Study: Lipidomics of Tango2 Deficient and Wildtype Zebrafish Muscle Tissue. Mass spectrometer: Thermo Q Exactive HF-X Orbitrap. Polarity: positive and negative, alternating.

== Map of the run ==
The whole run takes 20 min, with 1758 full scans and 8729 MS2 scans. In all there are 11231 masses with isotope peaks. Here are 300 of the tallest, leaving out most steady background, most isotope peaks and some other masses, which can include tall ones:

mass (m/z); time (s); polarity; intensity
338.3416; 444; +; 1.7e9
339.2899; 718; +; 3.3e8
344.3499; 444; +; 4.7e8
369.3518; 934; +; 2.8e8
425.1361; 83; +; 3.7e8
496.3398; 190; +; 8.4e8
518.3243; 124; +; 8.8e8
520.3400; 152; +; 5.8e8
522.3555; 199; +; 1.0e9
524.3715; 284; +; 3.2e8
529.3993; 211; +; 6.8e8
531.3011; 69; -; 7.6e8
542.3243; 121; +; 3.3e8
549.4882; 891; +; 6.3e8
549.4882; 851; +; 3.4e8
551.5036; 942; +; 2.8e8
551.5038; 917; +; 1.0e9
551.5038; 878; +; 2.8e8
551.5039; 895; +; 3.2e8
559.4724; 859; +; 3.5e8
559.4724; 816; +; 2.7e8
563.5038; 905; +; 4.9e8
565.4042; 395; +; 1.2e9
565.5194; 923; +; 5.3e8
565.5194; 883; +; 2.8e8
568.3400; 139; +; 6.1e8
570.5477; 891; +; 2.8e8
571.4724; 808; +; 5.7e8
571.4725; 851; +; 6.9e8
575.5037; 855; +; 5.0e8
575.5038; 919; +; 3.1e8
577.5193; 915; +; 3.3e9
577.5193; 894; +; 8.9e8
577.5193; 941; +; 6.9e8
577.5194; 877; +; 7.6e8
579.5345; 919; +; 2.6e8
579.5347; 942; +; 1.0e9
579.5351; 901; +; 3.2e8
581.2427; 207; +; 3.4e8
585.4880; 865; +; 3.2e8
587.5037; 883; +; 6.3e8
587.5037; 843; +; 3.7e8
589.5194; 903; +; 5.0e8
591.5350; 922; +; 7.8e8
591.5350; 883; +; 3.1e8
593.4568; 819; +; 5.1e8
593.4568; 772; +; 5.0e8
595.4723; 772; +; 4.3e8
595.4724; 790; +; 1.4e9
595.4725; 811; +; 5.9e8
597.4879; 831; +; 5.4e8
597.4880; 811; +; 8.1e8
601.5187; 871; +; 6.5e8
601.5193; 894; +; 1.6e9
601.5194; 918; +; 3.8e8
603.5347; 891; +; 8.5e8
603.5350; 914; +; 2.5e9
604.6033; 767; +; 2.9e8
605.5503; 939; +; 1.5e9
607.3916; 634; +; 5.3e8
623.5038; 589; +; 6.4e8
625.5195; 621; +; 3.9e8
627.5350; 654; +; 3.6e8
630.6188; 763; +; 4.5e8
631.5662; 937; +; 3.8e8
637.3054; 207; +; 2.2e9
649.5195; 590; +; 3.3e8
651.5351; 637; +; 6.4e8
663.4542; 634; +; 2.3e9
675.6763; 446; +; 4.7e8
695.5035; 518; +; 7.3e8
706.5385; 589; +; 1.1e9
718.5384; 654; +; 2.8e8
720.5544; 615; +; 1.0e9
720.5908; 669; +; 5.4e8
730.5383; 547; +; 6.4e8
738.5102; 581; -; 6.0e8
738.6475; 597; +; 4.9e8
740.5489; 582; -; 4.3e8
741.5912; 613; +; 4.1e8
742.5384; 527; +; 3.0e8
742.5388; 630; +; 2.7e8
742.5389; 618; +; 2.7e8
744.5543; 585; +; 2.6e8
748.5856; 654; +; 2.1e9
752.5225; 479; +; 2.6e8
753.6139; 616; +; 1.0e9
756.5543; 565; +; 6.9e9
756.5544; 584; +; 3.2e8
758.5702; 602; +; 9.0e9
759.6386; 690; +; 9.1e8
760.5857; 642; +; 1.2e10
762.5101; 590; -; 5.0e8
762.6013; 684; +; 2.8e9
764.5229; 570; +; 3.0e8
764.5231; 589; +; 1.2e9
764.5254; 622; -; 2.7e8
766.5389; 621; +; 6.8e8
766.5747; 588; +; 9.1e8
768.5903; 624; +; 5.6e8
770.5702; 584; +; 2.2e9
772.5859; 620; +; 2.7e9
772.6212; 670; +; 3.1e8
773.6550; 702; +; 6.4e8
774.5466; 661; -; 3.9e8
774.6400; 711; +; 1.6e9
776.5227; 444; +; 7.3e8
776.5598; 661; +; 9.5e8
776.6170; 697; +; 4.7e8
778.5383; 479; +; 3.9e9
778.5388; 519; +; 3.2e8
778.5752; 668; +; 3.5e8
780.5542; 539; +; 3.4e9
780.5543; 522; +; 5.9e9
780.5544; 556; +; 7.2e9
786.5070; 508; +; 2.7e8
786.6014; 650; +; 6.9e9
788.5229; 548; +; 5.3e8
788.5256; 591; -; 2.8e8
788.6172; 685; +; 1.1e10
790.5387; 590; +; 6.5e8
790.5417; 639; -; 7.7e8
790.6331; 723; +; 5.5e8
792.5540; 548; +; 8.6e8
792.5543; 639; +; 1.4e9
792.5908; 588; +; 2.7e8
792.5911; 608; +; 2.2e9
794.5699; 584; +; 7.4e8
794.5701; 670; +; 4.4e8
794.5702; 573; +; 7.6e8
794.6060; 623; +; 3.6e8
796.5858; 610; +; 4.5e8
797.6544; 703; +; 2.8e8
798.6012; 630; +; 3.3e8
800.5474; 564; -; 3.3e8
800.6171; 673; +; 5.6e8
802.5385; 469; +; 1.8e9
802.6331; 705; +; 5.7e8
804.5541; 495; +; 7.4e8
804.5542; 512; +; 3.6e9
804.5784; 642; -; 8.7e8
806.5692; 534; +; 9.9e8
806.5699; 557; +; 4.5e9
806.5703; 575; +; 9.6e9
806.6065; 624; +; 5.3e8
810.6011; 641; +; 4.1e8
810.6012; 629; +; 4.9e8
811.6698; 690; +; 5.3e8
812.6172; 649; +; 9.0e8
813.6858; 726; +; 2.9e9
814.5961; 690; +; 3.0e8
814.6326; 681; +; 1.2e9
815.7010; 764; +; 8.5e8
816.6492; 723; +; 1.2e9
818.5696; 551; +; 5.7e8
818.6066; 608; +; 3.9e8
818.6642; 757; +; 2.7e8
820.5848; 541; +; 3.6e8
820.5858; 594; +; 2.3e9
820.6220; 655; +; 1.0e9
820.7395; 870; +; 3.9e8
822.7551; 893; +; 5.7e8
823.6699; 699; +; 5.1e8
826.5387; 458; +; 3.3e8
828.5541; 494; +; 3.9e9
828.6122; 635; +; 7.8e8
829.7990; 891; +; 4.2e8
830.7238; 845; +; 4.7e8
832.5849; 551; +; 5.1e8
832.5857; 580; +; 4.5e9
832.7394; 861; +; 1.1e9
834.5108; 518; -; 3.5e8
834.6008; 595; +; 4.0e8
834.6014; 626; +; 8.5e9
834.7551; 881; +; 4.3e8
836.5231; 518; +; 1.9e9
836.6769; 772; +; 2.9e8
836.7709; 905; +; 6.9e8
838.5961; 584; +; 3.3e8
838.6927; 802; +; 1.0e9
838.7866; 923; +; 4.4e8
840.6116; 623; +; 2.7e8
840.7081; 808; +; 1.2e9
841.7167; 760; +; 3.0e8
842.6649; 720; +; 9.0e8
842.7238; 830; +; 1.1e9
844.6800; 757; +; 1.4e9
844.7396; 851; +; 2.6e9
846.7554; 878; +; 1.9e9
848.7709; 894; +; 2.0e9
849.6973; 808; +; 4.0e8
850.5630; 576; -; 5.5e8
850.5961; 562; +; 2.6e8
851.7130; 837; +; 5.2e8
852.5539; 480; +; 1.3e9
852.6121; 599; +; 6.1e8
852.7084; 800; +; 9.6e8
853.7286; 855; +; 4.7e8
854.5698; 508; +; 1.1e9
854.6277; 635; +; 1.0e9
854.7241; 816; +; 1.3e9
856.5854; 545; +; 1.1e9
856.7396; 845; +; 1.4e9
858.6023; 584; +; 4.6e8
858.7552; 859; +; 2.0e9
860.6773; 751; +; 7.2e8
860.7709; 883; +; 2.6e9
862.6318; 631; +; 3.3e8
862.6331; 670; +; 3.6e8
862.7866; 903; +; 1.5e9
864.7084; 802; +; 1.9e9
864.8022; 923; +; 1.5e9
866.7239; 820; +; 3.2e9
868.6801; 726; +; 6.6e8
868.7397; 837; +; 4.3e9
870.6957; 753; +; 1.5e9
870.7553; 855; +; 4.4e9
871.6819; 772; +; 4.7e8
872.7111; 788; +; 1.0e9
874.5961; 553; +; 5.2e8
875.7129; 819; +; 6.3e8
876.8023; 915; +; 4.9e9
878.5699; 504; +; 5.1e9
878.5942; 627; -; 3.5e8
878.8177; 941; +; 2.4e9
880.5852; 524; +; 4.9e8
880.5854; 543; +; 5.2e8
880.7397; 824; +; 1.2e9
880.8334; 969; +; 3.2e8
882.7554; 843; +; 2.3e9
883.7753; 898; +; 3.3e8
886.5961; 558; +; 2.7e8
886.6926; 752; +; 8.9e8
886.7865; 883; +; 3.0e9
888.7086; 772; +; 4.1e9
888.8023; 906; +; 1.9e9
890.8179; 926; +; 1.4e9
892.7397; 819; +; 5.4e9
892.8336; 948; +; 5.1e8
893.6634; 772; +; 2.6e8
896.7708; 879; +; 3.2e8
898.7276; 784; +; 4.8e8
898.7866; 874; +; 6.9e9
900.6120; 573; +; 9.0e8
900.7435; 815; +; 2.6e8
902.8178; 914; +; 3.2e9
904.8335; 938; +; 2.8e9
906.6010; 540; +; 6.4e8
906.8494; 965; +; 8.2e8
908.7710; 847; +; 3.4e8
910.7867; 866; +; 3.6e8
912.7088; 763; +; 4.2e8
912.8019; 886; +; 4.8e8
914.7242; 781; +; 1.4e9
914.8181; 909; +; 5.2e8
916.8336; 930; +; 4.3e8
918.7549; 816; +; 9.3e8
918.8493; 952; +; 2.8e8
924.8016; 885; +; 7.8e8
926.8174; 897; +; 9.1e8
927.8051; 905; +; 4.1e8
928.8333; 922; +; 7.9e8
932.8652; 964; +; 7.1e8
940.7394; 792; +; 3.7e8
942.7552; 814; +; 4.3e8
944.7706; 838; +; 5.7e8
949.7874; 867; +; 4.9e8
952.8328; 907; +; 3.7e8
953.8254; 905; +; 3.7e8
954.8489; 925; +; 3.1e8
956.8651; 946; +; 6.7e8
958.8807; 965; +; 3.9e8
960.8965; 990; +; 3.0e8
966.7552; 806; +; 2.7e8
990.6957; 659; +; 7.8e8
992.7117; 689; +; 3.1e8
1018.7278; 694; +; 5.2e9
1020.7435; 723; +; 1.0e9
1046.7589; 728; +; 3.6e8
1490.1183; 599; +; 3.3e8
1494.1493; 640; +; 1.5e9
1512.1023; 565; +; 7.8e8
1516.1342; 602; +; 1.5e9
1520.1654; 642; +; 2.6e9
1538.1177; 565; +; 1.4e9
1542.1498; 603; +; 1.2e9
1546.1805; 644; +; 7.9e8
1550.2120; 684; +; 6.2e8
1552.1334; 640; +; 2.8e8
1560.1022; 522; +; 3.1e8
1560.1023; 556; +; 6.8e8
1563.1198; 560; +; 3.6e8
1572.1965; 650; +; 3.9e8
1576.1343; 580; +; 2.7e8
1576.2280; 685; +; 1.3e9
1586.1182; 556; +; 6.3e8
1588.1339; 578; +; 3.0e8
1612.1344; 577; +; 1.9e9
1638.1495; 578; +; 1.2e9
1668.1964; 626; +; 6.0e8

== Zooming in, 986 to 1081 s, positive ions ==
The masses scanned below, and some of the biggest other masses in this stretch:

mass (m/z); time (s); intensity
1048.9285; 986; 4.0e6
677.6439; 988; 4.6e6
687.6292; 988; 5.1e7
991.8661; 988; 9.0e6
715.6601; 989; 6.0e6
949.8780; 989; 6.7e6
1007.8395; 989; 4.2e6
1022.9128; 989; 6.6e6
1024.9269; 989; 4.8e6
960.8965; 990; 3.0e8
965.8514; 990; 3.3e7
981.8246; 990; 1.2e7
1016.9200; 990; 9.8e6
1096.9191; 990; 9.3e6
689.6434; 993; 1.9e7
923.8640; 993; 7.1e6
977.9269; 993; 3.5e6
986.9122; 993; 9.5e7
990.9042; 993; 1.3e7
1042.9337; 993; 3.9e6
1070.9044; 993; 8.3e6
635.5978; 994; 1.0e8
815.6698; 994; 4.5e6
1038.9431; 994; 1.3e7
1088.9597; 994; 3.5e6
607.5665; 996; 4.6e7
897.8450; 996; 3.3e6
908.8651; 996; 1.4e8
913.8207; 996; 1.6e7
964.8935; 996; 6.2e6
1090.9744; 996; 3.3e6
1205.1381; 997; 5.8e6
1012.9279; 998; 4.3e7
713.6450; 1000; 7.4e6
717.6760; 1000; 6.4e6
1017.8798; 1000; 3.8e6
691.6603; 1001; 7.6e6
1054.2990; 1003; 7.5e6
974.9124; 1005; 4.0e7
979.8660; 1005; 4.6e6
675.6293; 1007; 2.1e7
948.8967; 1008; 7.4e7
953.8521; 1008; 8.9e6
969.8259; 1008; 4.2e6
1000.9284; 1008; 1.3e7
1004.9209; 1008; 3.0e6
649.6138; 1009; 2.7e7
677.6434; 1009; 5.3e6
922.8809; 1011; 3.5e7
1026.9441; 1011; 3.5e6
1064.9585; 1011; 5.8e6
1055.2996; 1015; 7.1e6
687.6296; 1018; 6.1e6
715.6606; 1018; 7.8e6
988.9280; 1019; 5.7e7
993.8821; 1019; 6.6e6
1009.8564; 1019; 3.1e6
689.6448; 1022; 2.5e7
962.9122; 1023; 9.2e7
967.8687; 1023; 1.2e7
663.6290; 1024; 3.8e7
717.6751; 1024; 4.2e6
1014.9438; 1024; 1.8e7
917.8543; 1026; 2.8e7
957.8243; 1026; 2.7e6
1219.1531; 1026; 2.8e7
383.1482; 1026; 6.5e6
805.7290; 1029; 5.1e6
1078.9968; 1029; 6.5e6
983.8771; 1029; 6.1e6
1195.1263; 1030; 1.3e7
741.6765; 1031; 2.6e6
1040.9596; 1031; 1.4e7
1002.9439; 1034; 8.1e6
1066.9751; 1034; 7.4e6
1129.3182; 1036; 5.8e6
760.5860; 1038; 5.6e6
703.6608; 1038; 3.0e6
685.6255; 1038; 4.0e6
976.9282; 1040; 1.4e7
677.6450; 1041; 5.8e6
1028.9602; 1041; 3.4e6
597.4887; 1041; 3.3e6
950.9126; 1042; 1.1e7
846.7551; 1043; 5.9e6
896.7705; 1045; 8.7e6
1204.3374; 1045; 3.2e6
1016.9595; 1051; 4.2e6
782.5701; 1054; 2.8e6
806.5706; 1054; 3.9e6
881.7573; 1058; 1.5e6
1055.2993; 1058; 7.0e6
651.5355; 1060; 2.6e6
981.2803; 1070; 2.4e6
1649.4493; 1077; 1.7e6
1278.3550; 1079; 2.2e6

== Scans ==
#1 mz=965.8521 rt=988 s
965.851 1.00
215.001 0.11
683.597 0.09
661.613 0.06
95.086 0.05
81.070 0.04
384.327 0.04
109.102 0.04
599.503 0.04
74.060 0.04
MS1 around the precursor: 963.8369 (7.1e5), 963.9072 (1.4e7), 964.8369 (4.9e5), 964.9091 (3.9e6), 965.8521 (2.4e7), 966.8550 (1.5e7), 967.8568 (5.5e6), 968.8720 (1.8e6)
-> Best ion formula, uncertain: C61H114NaO6+. (p = 0.89). Likely class: Glycerolipids. A better scan would help confirm this.
Peak assignments: 965.851 precursor; 683.597 C43H80NaO4+; 661.613 C41H82NaO4+; 599.503 C37H68NaO4+; 109.102 C8H13+; 95.086 C7H11+; 81.070 C6H9+

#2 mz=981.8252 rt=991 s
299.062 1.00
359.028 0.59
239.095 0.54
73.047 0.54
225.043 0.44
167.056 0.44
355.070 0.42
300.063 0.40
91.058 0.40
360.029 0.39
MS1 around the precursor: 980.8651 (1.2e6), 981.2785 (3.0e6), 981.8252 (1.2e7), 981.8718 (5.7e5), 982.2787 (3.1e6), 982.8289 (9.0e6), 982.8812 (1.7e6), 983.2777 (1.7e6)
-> Comes out with scan 1, and the two masses fit one molecule, C61H114O6, as [M+Na]+ there and [M+K]+ here. From this scan alone: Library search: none. Formula: undetermined.

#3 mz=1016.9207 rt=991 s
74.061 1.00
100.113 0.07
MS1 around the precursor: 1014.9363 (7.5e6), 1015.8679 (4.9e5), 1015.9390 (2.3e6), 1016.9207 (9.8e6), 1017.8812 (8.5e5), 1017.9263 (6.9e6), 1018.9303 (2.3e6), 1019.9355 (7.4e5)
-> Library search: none. Formula: undetermined. Fragments with one fitting formula: 100.113 C6H14N+, 74.061 C3H8NO+.

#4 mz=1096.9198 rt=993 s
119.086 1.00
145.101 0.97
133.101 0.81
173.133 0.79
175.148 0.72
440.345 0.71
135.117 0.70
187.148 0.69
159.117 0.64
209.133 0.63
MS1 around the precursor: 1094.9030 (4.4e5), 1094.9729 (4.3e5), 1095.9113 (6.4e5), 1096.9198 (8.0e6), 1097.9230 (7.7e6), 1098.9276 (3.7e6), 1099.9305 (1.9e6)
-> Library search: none. Formula: undetermined. Fragments with one fitting formula: 173.133 C13H17+, 145.101 C11H13+, 135.117 C10H15+, 133.101 C10H13+, 119.086 C9H11+.

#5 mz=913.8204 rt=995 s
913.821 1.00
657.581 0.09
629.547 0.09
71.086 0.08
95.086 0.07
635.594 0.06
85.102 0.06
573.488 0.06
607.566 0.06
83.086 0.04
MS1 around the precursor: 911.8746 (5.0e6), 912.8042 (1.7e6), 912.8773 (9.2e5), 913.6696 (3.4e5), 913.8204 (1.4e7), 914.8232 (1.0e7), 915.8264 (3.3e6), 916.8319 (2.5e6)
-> Best ion formula, uncertain: C57H110NaO6+.
Peak assignments: 913.821 precursor; 657.581 C41H78NaO4+; 607.566 C37H76NaO4+; 573.488 C35H66NaO4+; 95.086 C7H11+; 85.102 C6H13+; 83.086 C6H11+; 71.086 C5H11+

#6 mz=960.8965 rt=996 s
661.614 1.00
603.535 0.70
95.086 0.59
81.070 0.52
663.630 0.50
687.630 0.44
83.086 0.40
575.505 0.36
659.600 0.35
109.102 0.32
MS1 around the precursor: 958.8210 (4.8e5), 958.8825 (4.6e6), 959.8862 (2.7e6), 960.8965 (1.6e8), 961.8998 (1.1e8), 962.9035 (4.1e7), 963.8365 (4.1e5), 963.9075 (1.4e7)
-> Comes out with scan 1, and the two masses fit one molecule, C61H114O6, as [M+Na]+ there and [M+NH4]+ here. Level 3: TG 58:2 | C61H114O6 | [M+NH4]+. Only the total of carbons and double bonds is known.
Peak assignments: 687.630 C45H83O4+; 663.630 C43H83O4+; 661.614 C43H81O4+; 659.600 C43H79O4+; 575.505 C37H67O4+; 109.102 C8H13+; 95.086 C7H11+; 83.086 C6H11+; 81.070 C6H9+

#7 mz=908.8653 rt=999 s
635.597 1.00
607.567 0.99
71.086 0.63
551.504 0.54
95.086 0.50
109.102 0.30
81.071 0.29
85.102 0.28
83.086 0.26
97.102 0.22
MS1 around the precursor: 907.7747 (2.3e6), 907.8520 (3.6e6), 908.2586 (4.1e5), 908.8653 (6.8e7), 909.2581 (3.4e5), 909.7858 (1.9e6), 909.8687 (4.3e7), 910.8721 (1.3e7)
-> Level 3: TG 54:0 | C57H110O6 | [M+NH4]+.
Peak assignments: 607.567 C39H75O4+; 551.504 C35H67O4+; 109.102 C8H13+; 97.102 C7H13+; 95.086 C7H11+; 85.102 C6H13+; 83.086 C6H11+; 81.071 C6H9+; 71.086 C5H11+

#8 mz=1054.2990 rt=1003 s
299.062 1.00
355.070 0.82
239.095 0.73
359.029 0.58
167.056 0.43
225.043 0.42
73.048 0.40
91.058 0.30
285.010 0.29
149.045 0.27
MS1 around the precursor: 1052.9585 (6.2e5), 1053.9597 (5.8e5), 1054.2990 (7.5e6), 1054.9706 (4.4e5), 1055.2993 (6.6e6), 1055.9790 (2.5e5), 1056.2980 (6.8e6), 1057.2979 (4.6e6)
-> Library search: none. Formula: undetermined. Fragments with one fitting formula: 149.045 C5H9O5+.

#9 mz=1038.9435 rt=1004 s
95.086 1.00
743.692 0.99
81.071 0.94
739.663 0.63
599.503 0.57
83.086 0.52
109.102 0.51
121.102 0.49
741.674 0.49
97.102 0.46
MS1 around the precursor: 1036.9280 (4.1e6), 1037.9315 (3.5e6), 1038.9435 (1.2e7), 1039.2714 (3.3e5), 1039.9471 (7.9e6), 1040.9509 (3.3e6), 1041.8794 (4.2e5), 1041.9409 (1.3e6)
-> Likely formula C67H120O6 ([M+NH4]+, ion C67H124NO6+). (p = 0.99). Likely class: Glycerolipids.
Peak assignments: 743.692 C49H91O4+; 739.663 C49H87O4+; 121.102 C9H13+; 109.102 C8H13+; 97.102 C7H13+; 95.086 C7H11+; 83.086 C6H11+; 81.071 C6H9+

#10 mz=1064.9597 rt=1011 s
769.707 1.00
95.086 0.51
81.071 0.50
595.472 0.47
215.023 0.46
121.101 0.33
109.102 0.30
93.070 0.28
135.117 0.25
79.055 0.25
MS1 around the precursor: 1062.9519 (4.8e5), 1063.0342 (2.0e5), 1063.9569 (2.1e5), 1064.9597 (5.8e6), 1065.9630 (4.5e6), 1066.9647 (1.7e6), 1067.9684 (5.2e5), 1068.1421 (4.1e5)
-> Composition C69H126NO6+; not identified further. (p = 0.99). Likely class: Glycerolipids.
Peak assignments: 595.472 C39H63O4+; 135.117 C10H15+; 121.101 C9H13+; 109.102 C8H13+; 95.086 C7H11+; 93.070 C7H9+; 81.071 C6H9+; 79.055 C6H7+

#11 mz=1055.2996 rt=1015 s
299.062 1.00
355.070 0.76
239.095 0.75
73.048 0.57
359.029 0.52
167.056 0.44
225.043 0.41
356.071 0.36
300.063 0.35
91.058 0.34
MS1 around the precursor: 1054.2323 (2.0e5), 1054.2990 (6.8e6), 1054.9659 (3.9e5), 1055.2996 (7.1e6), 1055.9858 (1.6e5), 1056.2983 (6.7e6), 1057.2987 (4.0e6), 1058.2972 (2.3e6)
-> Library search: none. Formula: undetermined.

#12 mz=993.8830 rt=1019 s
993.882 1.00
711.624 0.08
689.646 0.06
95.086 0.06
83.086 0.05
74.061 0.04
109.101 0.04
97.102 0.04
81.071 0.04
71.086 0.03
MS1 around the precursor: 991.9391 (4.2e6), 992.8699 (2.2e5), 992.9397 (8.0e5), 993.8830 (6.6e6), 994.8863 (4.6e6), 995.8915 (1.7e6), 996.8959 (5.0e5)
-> Composition C63H118NaO6+; not identified further. (p = 0.98). Likely class: Glycerolipids. Another ion of the same compound would help confirm this.
Peak assignments: 993.882 precursor; 109.101 C8H13+; 97.102 C7H13+; 95.086 C7H11+; 83.086 C6H11+; 81.071 C6H9+; 71.086 C5H11+

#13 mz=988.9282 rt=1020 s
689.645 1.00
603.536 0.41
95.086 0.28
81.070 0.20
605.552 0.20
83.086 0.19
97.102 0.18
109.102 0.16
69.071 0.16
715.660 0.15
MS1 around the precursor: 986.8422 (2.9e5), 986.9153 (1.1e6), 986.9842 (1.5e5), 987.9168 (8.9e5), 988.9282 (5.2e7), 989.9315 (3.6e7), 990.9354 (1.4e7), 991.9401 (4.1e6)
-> Elutes with scan 12, and the two masses fit one molecule, C63H118O6, as [M+Na]+ there and [M+NH4]+ here. Lipid: TG 60:2 (C63H118O6, [M+NH4]+).
Peak assignments: 715.660 C47H87O4+; 689.645 C45H85O4+; 605.552 C39H73O4+; 603.536 C39H71O4+; 109.102 C8H13+; 97.102 C7H13+; 95.086 C7H11+; 83.086 C6H11+; 81.070 C6H9+; 69.071 C5H9+

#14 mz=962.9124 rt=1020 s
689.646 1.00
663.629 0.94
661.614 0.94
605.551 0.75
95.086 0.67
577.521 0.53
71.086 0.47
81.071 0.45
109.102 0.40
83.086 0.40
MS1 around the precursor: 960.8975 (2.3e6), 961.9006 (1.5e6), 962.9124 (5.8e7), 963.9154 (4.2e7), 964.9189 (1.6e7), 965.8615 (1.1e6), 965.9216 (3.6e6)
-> [M+NH4]+ of TG 58:1, C61H116O6 (rule-based lipid annotation).
Peak assignments: 689.646 C45H85O4+; 663.629 C43H83O4+; 661.614 C43H81O4+; 605.551 C39H73O4+; 577.521 C37H69O4+; 109.102 C8H13+; 95.086 C7H11+; 83.086 C6H11+; 81.071 C6H9+; 71.086 C5H11+

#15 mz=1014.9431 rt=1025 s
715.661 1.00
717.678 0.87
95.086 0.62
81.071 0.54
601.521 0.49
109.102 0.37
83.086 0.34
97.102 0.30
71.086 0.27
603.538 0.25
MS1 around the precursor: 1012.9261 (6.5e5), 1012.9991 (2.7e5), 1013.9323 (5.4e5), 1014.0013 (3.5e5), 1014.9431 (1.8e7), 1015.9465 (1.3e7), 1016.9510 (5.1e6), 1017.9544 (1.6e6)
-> Level 3: TG 62:3 | C65H120O6 | [M+NH4]+.
Peak assignments: 717.678 C47H89O4+; 715.661 C47H87O4+; 603.538 C39H71O4+; 601.521 C39H69O4+; 109.102 C8H13+; 97.102 C7H13+; 95.086 C7H11+; 83.086 C6H11+; 81.071 C6H9+; 71.086 C5H11+

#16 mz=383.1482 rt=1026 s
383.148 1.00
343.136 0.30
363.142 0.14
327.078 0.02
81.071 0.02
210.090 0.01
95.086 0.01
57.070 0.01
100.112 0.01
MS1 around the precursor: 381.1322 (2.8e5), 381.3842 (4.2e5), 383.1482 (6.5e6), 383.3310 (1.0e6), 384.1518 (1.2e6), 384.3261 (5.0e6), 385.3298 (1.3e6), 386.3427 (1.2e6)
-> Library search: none. Formula: undetermined. Neutral losses: HF to 363.142. Fragments with one fitting formula: 81.071 C6H9+.

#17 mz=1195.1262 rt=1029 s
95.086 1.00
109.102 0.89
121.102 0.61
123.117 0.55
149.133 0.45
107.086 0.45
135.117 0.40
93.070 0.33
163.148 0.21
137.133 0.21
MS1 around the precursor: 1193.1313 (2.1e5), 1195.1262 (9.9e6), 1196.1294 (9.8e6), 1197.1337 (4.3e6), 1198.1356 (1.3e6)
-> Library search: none. Formula: undetermined. Fragments with one fitting formula: 163.148 C12H19+, 149.133 C11H17+, 137.133 C10H17+, 135.117 C10H15+, 123.117 C9H15+, 121.102 C9H13+, 109.102 C8H13+, 107.086 C8H11+, 95.086 C7H11+, 93.070 C7H9+.

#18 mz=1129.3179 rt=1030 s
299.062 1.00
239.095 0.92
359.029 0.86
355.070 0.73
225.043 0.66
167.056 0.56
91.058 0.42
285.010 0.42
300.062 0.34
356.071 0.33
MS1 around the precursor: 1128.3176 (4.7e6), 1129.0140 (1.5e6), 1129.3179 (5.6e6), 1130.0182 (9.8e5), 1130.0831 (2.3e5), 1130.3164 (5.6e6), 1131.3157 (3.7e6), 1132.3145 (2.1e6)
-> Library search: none. Formula: undetermined.

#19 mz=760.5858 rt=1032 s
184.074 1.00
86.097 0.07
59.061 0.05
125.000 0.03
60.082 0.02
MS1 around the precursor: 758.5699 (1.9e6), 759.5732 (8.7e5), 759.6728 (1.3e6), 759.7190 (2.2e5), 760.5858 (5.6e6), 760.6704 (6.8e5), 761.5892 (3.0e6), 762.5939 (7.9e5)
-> [M+H]+ of PC 34:1, C42H82NO8P (rule-based lipid annotation).
Peak assignments: 184.074 C5H15NO4P+; 86.097 C5H12N+

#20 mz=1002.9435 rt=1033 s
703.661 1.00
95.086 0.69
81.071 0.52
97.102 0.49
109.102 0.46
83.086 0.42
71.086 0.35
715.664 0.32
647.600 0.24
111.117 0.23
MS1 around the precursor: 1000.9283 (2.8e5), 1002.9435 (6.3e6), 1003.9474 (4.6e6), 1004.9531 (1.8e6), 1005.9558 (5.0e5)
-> triacylglycerol; TG 61:2; C64H120O6; [M+NH4]+.
Peak assignments: 715.664 C47H87O4+; 703.661 C46H87O4+; 647.600 C42H79O4+; 111.117 C8H15+; 109.102 C8H13+; 97.102 C7H13+; 95.086 C7H11+; 83.086 C6H11+; 81.071 C6H9+; 71.086 C5H11+

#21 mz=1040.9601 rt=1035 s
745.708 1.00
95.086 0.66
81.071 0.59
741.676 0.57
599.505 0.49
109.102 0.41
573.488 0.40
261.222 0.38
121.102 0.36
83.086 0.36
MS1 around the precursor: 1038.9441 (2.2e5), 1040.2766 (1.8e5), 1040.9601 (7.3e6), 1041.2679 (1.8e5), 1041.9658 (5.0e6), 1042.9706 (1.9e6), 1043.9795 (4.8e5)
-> Composition C67H126NO6+; not identified further. (p = 0.98). Likely class: Glycerolipids.
Peak assignments: 745.708 C49H93O4+; 741.676 C49H89O4+; 599.505 C39H67O4+; 261.222 C18H29O+; 121.102 C9H13+; 109.102 C8H13+; 95.086 C7H11+; 83.086 C6H11+; 81.071 C6H9+

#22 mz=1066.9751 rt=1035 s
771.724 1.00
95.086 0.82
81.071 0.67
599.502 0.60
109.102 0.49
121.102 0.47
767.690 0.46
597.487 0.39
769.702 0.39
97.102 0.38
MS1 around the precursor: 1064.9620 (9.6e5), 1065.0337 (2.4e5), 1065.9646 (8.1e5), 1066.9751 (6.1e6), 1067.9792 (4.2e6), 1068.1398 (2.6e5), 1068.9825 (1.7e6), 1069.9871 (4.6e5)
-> Composition C69H128NO6+; not identified further. (p = 0.99). Likely class: Glycerolipids.
Peak assignments: 771.724 C51H95O4+; 121.102 C9H13+; 109.102 C8H13+; 97.102 C7H13+; 95.086 C7H11+; 81.071 C6H9+

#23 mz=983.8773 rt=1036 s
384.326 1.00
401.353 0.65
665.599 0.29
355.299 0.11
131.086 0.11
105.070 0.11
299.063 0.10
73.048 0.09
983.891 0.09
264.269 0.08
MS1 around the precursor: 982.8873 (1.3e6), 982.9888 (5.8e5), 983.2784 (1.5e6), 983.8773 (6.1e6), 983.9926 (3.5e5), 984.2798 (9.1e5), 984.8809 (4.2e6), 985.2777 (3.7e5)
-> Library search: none. Formula: undetermined. Fragments with one fitting formula: 131.086 C10H11+, 105.070 C8H9+.

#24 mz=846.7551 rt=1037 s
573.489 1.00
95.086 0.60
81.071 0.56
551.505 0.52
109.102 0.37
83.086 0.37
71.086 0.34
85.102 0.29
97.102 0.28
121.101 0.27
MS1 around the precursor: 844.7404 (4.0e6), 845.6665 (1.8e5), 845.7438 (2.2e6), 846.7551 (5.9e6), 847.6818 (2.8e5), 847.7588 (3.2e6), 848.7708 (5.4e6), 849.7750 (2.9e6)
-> Lipid: TG 50:3 (C53H96O6, [M+NH4]+). Only the total of carbons and double bonds is known.
Peak assignments: 573.489 C37H65O4+; 551.505 C35H67O4+; 121.101 C9H13+; 109.102 C8H13+; 97.102 C7H13+; 95.086 C7H11+; 85.102 C6H13+; 83.086 C6H11+; 81.071 C6H9+; 71.086 C5H11+

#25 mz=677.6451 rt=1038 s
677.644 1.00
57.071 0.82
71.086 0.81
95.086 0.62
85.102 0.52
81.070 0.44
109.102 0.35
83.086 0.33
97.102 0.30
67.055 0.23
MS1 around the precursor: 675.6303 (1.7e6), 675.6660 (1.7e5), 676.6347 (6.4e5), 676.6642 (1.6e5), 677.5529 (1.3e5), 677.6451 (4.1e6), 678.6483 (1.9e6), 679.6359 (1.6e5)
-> Best ion formula, uncertain: C44H85O4+.
Peak assignments: 677.644 precursor; 109.102 C8H13+; 97.102 C7H13+; 95.086 C7H11+; 85.102 C6H13+; 83.086 C6H11+; 81.070 C6H9+; 71.086 C5H11+; 67.055 C5H7+; 57.071 C4H9+

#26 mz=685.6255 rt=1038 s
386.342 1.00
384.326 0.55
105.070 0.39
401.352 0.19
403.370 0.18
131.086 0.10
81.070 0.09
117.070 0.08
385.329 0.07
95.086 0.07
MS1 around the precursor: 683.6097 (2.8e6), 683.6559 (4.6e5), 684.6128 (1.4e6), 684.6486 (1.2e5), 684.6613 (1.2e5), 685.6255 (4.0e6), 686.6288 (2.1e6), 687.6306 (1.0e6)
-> Best ion formula, uncertain: C44H81N2O3+.

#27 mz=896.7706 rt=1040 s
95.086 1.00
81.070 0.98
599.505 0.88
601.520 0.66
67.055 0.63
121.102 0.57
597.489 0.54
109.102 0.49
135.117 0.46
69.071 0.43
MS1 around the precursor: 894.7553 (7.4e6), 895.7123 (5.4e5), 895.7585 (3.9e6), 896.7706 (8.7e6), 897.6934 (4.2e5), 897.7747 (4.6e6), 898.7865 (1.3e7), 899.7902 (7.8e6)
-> Level 3: TG 54:6 | C57H98O6 | [M+NH4]+.
Peak assignments: 601.520 C39H69O4+; 599.505 C39H67O4+; 597.489 C39H65O4+; 135.117 C10H15+; 121.102 C9H13+; 109.102 C8H13+; 95.086 C7H11+; 81.070 C6H9+; 69.071 C5H9+; 67.055 C5H7+

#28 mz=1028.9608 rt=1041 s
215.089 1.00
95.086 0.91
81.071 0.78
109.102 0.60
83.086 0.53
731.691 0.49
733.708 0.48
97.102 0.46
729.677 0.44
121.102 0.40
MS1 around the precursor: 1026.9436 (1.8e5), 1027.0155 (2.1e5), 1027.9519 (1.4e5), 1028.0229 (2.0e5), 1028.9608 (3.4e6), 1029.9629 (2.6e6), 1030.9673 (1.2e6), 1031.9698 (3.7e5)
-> Best ion formula, uncertain: C66H126NO6+. (p = 0.89). Likely class: Glycerolipids.
Peak assignments: 733.708 C48H93O4+; 729.677 C48H89O4+; 121.102 C9H13+; 109.102 C8H13+; 97.102 C7H13+; 95.086 C7H11+; 83.086 C6H11+; 81.071 C6H9+

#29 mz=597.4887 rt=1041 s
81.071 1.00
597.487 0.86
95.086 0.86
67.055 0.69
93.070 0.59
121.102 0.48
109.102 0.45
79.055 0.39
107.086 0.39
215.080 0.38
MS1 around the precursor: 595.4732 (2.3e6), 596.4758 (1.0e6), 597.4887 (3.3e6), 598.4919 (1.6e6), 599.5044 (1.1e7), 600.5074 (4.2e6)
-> Best ion formula, uncertain: C39H65O4+.
Peak assignments: 597.487 precursor; 121.102 C9H13+; 109.102 C8H13+; 107.086 C8H11+; 95.086 C7H11+; 93.070 C7H9+; 81.071 C6H9+; 79.055 C6H7+; 67.055 C5H7+

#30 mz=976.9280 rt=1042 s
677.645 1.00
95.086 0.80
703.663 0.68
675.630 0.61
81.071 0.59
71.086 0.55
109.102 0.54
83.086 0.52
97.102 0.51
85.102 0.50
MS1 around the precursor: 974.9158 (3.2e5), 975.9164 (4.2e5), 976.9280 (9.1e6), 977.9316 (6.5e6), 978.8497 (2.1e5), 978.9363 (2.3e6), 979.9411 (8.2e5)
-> Lipid: TG 59:1 (C62H118O6, [M+NH4]+).
Peak assignments: 703.663 C46H87O4+; 677.645 C44H85O4+; 675.630 C44H83O4+; 109.102 C8H13+; 97.102 C7H13+; 95.086 C7H11+; 85.102 C6H13+; 83.086 C6H11+; 81.071 C6H9+; 71.086 C5H11+

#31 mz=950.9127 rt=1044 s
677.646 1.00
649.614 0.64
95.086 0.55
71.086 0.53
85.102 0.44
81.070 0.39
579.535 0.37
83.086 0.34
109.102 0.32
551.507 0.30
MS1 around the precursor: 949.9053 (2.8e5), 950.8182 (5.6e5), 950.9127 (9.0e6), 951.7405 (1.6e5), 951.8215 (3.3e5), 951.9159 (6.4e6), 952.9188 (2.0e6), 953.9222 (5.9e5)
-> Composition C60H120NO6+; not identified further. (p = 0.98). Likely class: Glycerolipids.
Peak assignments: 677.646 C44H85O4+; 649.614 C42H81O4+; 551.507 C35H67O4+; 109.102 C8H13+; 95.086 C7H11+; 85.102 C6H13+; 83.086 C6H11+; 81.070 C6H9+; 71.086 C5H11+

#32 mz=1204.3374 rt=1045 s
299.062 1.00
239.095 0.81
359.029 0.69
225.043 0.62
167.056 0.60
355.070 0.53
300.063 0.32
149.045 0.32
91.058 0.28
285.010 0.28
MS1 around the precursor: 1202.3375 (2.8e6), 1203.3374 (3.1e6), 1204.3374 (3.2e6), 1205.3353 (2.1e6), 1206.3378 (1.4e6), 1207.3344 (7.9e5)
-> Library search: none. Formula: undetermined. Fragments with one fitting formula: 149.045 C5H9O5+.

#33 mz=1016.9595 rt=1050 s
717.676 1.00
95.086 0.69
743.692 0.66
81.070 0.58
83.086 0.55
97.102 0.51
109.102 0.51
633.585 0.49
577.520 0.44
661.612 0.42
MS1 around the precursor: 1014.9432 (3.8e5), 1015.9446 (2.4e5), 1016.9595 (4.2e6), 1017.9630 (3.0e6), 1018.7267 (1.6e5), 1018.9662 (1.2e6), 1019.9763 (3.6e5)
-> triacylglycerol; TG 62:2; C65H122O6; [M+NH4]+.
Peak assignments: 743.692 C49H91O4+; 633.585 C41H77O4+; 577.520 C37H69O4+; 109.102 C8H13+; 97.102 C7H13+; 95.086 C7H11+; 83.086 C6H11+; 81.070 C6H9+

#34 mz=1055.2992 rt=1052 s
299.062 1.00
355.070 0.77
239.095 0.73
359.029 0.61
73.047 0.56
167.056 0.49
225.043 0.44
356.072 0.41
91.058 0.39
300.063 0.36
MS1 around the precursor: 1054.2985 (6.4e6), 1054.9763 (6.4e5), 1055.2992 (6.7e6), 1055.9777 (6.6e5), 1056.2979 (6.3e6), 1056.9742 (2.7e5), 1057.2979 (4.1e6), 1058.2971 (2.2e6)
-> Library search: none. Formula: undetermined.

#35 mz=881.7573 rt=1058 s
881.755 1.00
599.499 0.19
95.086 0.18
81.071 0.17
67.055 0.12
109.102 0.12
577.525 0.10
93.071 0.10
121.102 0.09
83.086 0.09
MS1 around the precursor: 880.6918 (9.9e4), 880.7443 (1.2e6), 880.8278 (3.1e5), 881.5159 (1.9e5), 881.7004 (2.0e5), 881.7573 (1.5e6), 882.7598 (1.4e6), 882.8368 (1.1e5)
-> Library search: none. Formula: undetermined. Fragments with one fitting formula: 121.102 C9H13+, 109.102 C8H13+, 95.086 C7H11+, 93.071 C7H9+, 83.086 C6H11+, 81.071 C6H9+, 67.055 C5H7+.

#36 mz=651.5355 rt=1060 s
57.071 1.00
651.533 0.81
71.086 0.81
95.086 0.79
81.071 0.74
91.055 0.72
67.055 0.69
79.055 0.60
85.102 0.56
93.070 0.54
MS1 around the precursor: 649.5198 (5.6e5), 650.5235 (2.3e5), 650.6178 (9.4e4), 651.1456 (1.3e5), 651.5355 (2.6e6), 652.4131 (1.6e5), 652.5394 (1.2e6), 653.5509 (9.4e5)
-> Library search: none. Tentative formulas, best first: C43H71O4+, score 0.85. The first would be C43H70O4 as [M+H]+. If C43H71O4+: assigned ions: 95.086 C7H11+, 93.070 C7H9+, 91.055 C7H7+, 85.102 C6H13+, 81.071 C6H9+, 79.055 C6H7+, 71.086 C5H11+, 67.055 C5H7+, 57.071 C4H9+.

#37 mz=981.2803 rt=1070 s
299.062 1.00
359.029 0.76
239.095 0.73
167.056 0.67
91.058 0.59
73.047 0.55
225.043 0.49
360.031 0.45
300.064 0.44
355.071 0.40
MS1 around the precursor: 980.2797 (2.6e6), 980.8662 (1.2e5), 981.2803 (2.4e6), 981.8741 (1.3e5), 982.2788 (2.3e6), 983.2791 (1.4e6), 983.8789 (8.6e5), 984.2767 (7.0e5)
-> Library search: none. Formula: undetermined.

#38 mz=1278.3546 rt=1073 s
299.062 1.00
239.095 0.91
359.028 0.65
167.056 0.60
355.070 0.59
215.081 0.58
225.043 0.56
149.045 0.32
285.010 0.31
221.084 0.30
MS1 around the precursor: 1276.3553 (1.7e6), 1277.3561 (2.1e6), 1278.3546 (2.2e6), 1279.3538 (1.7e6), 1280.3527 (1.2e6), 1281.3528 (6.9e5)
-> Likely siloxane background ion. (p = 0.95)

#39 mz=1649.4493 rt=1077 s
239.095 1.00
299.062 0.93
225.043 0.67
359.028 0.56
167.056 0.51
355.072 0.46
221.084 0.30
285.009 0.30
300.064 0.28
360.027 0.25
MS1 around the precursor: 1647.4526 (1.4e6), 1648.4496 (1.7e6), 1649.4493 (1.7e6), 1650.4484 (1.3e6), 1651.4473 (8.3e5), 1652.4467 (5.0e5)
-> Likely siloxane background ion. (p = 0.95)

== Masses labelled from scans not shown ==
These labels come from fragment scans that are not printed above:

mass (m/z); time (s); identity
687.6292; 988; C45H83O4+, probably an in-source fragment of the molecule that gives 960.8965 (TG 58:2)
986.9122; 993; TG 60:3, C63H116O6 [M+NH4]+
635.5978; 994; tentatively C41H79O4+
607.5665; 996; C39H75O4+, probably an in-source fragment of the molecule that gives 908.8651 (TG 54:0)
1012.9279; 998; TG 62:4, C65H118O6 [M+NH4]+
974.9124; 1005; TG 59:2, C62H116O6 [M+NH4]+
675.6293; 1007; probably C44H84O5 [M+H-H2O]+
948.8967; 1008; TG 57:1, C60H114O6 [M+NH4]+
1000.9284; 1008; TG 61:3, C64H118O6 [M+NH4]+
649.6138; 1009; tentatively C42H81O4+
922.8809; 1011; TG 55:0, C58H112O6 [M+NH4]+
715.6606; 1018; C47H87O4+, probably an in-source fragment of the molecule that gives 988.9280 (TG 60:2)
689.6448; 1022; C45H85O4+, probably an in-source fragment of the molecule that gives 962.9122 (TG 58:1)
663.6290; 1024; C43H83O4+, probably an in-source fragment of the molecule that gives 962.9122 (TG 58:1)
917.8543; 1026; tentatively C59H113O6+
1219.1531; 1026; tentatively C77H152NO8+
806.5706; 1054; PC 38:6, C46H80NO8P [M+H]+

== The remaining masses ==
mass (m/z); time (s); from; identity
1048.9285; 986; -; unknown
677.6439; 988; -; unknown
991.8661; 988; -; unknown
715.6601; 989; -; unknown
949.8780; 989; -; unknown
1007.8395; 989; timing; probably [M+K]+ of the molecule that gives 986.9122 (TG 60:3)
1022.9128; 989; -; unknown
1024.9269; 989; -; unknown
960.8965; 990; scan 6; TG 58:2, C61H114O6 [M+NH4]+
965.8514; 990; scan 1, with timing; probably [M+Na]+ of the molecule that gives 960.8965 (TG 58:2)
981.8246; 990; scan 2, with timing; probably [M+K]+ of the molecule that gives 960.8965 (TG 58:2)
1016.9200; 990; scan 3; unknown
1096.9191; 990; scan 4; unknown
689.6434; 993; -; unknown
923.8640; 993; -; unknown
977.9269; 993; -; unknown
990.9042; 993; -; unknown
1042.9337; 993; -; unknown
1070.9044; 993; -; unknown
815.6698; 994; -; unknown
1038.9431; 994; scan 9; probably C67H120O6 [M+NH4]+
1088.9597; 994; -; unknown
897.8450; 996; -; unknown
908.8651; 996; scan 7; TG 54:0, C57H110O6 [M+NH4]+
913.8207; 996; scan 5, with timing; probably [M+Na]+ of the molecule that gives 908.8651 (TG 54:0)
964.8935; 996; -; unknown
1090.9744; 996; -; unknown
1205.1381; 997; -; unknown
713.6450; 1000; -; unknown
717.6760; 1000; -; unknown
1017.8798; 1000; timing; probably [M+Na]+ of the molecule that gives 1012.9279 (TG 62:4)
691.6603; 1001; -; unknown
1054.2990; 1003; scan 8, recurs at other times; unknown (perhaps background, or a peak's tail)
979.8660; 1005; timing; probably [M+Na]+ of the molecule that gives 974.9124 (TG 59:2)
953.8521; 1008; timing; probably [M+Na]+ of the molecule that gives 948.8967 (TG 57:1)
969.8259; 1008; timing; probably [M+K]+ of the molecule that gives 948.8967 (TG 57:1)
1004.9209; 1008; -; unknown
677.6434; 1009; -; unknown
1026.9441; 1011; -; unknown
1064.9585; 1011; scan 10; C69H126NO6+
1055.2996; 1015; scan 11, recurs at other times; unknown (perhaps background, or a peak's tail)
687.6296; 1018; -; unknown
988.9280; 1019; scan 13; TG 60:2, C63H118O6 [M+NH4]+
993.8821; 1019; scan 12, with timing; probably [M+Na]+ of the molecule that gives 988.9280 (TG 60:2)
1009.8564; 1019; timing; probably [M+K]+ of the molecule that gives 988.9280 (TG 60:2)
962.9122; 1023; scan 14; TG 58:1, C61H116O6 [M+NH4]+
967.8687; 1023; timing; probably [M+Na]+ of the molecule that gives 962.9122 (TG 58:1)
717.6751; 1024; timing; probably an in-source fragment of the molecule that gives 1014.9438 (TG 62:3)
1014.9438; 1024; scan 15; TG 62:3, C65H120O6 [M+NH4]+
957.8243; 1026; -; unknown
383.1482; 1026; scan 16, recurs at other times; unknown (perhaps background, or a peak's tail)
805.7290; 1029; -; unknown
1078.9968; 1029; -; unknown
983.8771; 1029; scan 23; unknown
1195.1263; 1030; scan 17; unknown
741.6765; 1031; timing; probably an in-source fragment of the molecule that gives 1040.9596 (C67H126NO6+)
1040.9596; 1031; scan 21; C67H126NO6+
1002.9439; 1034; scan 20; TG 61:2, C64H120O6 [M+NH4]+
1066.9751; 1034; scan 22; C69H128NO6+
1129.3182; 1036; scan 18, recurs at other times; unknown (perhaps background, or a peak's tail)
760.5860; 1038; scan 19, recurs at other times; PC 34:1, C42H82NO8P [M+H]+ (perhaps background, or a peak's tail)
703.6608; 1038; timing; probably an in-source fragment of the molecule that gives 976.9282 (TG 59:1)
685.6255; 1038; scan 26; tentatively C44H81N2O3+
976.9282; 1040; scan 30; TG 59:1, C62H118O6 [M+NH4]+
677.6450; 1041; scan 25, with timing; C44H85O4+, probably an in-source fragment of the molecule that gives 976.9282 (TG 59:1)
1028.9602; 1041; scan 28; tentatively C66H126NO6+
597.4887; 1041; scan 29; tentatively C39H65O4+
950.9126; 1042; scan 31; C60H120NO6+
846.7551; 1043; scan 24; TG 50:3, C53H96O6 [M+NH4]+
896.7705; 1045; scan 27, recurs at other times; TG 54:6, C57H98O6 [M+NH4]+ (perhaps background, or a peak's tail)
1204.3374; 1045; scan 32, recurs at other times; unknown (perhaps background, or a peak's tail)
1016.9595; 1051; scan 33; TG 62:2, C65H122O6 [M+NH4]+
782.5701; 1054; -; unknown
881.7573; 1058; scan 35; unknown
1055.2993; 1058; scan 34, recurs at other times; unknown (perhaps background, or a peak's tail)
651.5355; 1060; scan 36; unknown
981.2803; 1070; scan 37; unknown
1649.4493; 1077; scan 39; probably a siloxane background ion
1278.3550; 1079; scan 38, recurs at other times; probably a siloxane background ion (perhaps background, or a peak's tail)

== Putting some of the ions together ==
- At 990 s, 4 masses probably come from one molecule, TG 58:2 (C61H114O6): 960.8965 [M+NH4]+, 965.8514 [M+Na]+, 981.8246 [M+K]+ and 687.6292 fragment.
- At 993 s, 2 masses probably come from one molecule, TG 60:3 (C63H116O6): 986.9122 [M+NH4]+ and 1007.8395 [M+K]+.
- At 996 s, 3 masses probably come from one molecule, TG 54:0 (C57H110O6): 908.8651 [M+NH4]+, 913.8207 [M+Na]+ and 607.5665 fragment.
- At 998 s, 2 masses probably come from one molecule, TG 62:4 (C65H118O6): 1012.9279 [M+NH4]+ and 1017.8798 [M+Na]+.
- At 1005 s, 2 masses probably come from one molecule, TG 59:2 (C62H116O6): 974.9124 [M+NH4]+ and 979.8660 [M+Na]+.
- At 1008 s, 3 masses probably come from one molecule, TG 57:1 (C60H114O6): 948.8967 [M+NH4]+, 953.8521 [M+Na]+ and 969.8259 [M+K]+.
- At 1019 s, 4 masses probably come from one molecule, TG 60:2 (C63H118O6): 988.9280 [M+NH4]+, 993.8821 [M+Na]+, 1009.8564 [M+K]+ and 715.6606 fragment.
- At 1023 s, 4 masses probably come from one molecule, TG 58:1 (C61H116O6): 962.9122 [M+NH4]+, 967.8687 [M+Na]+, 663.6290 fragment and 689.6448 fragment.
- At 1024 s, 2 masses probably come from one molecule, TG 62:3 (C65H120O6): 1014.9438 [M+NH4]+ and 717.6751 fragment.
- At 1040 s, 3 masses probably come from one molecule, TG 59:1 (C62H118O6): 976.9282 [M+NH4]+, 677.6450 fragment and 703.6608 fragment.